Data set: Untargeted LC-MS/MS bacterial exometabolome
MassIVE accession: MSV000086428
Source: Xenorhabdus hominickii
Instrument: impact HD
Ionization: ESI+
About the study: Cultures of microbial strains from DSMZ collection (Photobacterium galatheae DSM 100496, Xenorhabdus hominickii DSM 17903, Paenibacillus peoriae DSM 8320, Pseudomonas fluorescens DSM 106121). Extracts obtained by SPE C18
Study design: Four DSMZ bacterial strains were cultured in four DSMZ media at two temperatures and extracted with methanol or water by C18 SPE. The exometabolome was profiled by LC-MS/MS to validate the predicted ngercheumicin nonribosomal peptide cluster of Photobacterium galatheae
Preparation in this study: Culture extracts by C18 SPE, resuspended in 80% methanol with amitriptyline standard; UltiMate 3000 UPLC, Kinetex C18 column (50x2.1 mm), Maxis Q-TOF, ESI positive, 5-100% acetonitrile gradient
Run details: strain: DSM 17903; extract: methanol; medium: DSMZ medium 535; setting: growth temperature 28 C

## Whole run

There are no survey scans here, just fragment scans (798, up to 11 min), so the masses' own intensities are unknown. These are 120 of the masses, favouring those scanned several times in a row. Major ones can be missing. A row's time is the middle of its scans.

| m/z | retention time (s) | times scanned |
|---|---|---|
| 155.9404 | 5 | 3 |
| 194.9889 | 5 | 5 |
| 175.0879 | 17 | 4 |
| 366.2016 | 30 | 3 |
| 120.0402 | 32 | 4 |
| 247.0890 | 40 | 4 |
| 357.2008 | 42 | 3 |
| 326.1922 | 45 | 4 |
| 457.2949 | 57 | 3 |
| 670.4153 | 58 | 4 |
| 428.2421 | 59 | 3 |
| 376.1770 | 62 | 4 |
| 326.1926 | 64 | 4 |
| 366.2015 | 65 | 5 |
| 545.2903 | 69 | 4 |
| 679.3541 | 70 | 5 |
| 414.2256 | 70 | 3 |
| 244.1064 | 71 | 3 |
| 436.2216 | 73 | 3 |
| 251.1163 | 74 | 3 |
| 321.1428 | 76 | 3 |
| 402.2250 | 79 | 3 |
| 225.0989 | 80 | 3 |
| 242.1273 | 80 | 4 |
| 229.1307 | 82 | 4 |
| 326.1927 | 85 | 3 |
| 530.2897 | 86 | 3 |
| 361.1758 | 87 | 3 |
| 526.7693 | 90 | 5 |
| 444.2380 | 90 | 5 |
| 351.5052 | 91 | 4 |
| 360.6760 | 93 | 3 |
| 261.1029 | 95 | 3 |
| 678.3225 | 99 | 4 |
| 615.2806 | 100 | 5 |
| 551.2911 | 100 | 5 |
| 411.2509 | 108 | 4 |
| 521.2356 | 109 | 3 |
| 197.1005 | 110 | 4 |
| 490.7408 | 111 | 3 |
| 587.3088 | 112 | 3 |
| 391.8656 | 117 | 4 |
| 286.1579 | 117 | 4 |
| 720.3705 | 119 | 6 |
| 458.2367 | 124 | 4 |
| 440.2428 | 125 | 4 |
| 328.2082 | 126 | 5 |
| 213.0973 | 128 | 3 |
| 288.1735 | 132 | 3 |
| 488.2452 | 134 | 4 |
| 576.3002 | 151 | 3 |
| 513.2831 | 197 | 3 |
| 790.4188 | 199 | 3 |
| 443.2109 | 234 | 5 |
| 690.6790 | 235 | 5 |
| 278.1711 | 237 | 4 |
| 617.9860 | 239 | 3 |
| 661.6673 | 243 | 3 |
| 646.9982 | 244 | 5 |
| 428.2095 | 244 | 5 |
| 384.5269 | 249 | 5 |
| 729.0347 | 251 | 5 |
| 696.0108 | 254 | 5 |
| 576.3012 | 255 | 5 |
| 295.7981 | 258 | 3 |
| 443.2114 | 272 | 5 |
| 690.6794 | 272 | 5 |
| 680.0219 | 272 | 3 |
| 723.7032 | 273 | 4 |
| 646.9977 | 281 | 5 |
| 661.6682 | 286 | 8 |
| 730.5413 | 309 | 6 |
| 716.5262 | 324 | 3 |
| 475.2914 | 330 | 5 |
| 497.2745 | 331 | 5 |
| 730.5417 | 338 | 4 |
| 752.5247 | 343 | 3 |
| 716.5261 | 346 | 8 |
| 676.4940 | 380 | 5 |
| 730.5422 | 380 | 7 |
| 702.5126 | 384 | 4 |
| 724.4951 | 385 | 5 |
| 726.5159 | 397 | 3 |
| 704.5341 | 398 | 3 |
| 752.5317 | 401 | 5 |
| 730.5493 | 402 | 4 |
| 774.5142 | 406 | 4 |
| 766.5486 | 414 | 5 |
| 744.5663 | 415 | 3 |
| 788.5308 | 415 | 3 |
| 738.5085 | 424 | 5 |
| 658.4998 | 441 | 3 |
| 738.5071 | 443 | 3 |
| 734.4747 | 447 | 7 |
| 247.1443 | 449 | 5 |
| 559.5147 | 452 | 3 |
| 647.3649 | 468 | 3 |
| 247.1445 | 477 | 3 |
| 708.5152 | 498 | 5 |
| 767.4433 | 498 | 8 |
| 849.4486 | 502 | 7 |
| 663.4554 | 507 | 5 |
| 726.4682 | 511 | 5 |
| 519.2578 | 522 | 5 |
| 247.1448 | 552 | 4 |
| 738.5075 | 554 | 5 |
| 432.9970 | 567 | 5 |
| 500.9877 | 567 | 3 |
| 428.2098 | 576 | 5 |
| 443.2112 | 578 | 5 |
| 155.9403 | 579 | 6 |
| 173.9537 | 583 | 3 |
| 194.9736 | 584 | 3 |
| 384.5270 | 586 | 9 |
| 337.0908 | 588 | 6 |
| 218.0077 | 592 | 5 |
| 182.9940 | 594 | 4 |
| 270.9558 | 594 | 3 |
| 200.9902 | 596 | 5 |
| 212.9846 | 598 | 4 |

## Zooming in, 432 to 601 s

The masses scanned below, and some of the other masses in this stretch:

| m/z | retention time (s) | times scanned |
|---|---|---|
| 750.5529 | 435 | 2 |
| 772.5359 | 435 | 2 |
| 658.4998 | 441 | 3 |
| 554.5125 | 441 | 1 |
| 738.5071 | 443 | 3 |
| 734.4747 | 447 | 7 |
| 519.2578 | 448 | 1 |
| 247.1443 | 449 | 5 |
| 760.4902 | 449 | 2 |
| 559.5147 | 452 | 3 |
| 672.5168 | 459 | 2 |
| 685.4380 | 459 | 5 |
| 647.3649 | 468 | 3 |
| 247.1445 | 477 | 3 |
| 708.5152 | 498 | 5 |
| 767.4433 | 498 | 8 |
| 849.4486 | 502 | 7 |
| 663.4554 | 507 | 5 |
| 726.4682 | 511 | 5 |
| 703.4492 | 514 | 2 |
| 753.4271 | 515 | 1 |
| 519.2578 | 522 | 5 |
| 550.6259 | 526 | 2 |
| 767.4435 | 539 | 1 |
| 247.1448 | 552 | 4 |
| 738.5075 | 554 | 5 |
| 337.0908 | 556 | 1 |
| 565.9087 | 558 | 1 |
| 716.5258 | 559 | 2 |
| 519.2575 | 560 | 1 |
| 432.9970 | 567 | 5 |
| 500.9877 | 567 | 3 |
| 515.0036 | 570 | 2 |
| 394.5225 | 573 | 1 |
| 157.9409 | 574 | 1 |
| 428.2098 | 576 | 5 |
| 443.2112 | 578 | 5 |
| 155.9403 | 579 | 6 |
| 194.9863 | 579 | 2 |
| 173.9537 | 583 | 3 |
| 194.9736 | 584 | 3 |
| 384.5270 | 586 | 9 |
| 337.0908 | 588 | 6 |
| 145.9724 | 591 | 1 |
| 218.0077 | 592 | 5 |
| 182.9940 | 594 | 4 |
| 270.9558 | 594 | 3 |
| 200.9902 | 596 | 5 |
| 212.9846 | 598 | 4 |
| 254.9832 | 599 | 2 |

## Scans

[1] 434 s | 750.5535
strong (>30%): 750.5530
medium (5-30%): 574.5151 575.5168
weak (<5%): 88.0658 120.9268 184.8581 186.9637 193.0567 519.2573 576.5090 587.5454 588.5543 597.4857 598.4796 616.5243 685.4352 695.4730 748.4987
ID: Neutral losses: C6H8O6 to 574.5151. Tentative formulas, best first: C43H76NO9+ 0.16.

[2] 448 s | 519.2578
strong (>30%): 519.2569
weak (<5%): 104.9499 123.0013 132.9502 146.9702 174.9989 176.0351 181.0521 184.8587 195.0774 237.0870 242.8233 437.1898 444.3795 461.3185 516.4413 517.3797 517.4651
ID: Ion formula C27H34F3N4O3+; adduct and structure open. This scan alone may not settle the call.

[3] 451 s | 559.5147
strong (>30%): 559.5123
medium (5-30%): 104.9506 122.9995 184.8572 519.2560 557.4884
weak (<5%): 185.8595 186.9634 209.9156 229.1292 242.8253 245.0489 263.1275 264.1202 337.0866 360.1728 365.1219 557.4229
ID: Reads as inorganic or metal-containing ion. This scan alone may not settle the call.

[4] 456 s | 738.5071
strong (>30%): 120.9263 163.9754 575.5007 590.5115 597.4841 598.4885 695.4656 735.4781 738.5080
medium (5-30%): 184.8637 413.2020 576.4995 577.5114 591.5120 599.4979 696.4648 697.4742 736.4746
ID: Tentatively the lipid PE 36:5 (C41H72NO8P, [M+H]+).
Peaks: 163.9754: C3H3NO5P+ | 575.5007: C37H67O4+ | 576.4995: C36H66NO4+ | 695.4656: C39H68O8P+ (loss of C2H5N) | 696.4648: C38H67NO8P+ (loss of C3H6) | 697.4742: C39H70O8P+ (loss of C2H3N) | 738.5080: C41H73NO8P+ precursor

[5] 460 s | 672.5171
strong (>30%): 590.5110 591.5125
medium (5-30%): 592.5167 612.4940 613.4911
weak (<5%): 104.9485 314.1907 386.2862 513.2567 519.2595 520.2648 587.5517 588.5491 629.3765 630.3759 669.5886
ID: Reads as inorganic or metal-containing ion.

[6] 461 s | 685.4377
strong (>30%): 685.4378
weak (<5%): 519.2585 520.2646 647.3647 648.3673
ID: Tentative composition C42H63NaO4P+. Another ion of the same compound would help confirm this.

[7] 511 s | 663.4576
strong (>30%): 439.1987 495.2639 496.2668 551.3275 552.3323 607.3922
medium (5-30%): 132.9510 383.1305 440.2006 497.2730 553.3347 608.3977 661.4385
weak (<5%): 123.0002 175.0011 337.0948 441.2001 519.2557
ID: Putatively Tris(2,4-di-tert-butylphenyl)phosphate (C42H63O4P, [M+H]+): CC(C)(C)c1ccc(OP(=O)(Oc2ccc(C(C)(C)C)cc2C(C)(C)C)Oc2ccc(C(C)(C)C)cc2C(C)(C)C)c(C(C)(C)C)c1. (Organic phosphoric acids and derivatives).
Peaks: 495.2639: C30H40O4P+ | 551.3275: C34H48O4P+ | 607.3922: C38H56O4P+ (loss of C4H8)

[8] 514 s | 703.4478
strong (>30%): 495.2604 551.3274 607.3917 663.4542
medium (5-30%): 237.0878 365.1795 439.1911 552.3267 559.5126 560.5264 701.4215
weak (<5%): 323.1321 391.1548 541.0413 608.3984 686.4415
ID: Tentative composition C42H65NaO5P+.
Peaks: 495.2604: C28H41NaO4P+

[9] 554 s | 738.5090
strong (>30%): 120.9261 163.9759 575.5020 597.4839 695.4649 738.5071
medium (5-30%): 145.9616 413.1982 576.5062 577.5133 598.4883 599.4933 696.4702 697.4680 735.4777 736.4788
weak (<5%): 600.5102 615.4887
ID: Ion formula C39H74NNaO8P+; adduct and structure open. Class: Glycerophospholipids. Another ion of the same compound would help confirm this.
Peaks: 145.9616: CH2NNaO4P+ | 597.4839: C37H66NaO4+ | 695.4649: C37H69NaO8P+ (loss of C2H5N) | 738.5071: C39H74NNaO8P+ precursor

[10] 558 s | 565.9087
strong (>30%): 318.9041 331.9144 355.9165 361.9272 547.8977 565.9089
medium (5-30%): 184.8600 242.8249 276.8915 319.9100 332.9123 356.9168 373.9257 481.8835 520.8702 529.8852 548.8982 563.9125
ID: Reads as inorganic or metal-containing ion.

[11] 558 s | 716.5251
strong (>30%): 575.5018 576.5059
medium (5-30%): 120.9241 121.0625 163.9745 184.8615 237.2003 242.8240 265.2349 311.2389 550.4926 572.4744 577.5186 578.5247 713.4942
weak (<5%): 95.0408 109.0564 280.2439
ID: Level 3: PE 34:2 | C39H74NO8P | [M+H]+.
Peaks: 163.9745: C3H3NO5P+ | 311.2389: C22H31O+ | 550.4926: C31H69NO4P+ | 575.5018: C37H67O4+ | 577.5186: C37H69O4+

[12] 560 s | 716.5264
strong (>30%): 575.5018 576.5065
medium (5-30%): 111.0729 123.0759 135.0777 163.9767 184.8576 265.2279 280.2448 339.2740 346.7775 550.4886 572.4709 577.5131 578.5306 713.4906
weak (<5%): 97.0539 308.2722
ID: Lipid: PE 34:2 (C39H74NO8P, [M+H]+).
Peaks: 575.5018: C37H67O4+ | 576.5065: C33H71NO4P+

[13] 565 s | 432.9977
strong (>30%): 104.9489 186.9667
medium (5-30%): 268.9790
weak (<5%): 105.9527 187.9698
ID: Reads as inorganic or metal-containing ion.

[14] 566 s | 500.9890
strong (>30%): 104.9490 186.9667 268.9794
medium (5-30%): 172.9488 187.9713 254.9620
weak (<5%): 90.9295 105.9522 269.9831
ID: Reads as inorganic or metal-containing ion.

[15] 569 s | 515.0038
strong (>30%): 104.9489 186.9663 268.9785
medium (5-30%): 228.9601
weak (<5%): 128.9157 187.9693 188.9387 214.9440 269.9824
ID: Reads as inorganic or metal-containing ion.

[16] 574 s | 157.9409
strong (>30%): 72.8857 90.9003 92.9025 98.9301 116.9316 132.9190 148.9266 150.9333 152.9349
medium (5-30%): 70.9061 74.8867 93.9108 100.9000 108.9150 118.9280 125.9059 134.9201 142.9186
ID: Reads as inorganic or metal-containing ion.

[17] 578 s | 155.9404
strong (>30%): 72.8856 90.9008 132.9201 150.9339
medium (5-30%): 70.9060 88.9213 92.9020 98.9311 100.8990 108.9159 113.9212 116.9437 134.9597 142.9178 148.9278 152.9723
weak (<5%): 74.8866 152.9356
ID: Reads as inorganic or metal-containing ion.

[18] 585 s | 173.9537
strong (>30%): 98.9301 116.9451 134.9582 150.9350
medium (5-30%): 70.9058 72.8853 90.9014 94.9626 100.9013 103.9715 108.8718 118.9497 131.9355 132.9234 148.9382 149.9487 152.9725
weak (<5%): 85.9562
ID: Reads as inorganic or metal-containing ion.

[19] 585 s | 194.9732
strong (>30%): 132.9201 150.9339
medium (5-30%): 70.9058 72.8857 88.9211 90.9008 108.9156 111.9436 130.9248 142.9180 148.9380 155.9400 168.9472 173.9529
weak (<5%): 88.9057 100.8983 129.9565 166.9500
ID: Reads as inorganic or metal-containing ion.

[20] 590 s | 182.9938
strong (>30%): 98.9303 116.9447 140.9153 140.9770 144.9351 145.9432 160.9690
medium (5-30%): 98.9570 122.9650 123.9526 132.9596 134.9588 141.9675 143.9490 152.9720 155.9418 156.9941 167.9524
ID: Reads as inorganic or metal-containing ion.

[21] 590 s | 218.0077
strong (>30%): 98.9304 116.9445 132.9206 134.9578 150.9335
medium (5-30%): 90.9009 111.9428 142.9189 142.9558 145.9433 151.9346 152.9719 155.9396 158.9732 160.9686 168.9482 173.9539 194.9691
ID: Reads as inorganic or metal-containing ion.

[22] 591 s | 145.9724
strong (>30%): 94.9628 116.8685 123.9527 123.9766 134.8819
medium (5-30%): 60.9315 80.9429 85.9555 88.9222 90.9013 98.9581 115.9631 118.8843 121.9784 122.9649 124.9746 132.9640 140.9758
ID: Reads as inorganic or metal-containing ion.

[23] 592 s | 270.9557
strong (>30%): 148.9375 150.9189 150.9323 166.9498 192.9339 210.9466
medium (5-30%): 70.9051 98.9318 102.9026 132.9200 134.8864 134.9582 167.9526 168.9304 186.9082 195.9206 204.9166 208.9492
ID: Reads as inorganic or metal-containing ion.

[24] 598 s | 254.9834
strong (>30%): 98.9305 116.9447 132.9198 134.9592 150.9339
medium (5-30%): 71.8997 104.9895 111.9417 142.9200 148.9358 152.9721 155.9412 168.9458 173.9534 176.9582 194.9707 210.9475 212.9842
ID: Reads as inorganic or metal-containing ion.

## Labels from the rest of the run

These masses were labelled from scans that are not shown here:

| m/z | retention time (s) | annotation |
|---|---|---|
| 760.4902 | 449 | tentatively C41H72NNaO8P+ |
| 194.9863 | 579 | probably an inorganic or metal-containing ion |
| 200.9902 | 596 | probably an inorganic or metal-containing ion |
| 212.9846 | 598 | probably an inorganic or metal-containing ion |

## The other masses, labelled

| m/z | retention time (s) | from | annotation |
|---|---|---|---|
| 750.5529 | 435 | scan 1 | not assigned |
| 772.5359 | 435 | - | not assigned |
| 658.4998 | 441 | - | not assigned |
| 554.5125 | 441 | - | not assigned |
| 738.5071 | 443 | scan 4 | tentatively PE 36:5, C41H72NO8P [M+H]+ |
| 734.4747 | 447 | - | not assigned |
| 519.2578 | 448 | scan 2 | probably C27H34F3N4O3+ |
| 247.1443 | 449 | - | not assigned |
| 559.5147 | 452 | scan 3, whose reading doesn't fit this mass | not assigned |
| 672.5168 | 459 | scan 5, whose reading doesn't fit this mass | not assigned |
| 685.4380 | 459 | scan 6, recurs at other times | tentatively C42H63NaO4P+ (perhaps background, or a peak's tail) |
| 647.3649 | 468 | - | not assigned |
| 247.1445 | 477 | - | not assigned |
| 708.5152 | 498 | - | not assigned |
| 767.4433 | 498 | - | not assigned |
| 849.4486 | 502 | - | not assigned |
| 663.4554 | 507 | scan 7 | putatively Tris(2,4-di-tert-butylphenyl)phosphate, C42H63O4P [M+H]+, usually a lab contaminant |
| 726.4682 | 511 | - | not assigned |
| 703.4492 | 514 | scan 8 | tentatively C42H65NaO5P+ |
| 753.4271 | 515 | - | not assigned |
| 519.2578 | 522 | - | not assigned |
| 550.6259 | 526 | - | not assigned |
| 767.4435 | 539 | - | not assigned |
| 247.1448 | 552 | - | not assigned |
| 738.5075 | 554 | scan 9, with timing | probably [M+Na]+ of the molecule that gives 716.5258 (PE 34:2) |
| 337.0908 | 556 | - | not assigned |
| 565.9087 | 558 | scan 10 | probably an inorganic or metal-containing ion |
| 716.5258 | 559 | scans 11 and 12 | PE 34:2, C39H74NO8P [M+H]+ |
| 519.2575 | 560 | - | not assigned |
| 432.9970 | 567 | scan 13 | probably an inorganic or metal-containing ion |
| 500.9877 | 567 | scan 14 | probably an inorganic or metal-containing ion |
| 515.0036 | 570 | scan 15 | probably an inorganic or metal-containing ion |
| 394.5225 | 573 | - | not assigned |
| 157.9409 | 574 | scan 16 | probably an inorganic or metal-containing ion |
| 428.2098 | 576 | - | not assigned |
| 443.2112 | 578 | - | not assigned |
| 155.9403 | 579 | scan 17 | probably an inorganic or metal-containing ion |
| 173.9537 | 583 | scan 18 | probably an inorganic or metal-containing ion |
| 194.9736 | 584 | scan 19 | probably an inorganic or metal-containing ion |
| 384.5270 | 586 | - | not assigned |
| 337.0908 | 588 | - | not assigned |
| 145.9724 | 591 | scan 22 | probably an inorganic or metal-containing ion |
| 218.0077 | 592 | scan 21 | probably an inorganic or metal-containing ion |
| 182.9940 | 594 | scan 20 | probably an inorganic or metal-containing ion |
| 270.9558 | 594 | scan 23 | probably an inorganic or metal-containing ion |
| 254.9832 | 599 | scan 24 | probably an inorganic or metal-containing ion |

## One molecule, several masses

- At 559 s, 2 masses probably come from one molecule, PE 34:2 (C39H74NO8P): 716.5258 [M+H]+ and 738.5075 [M+Na]+.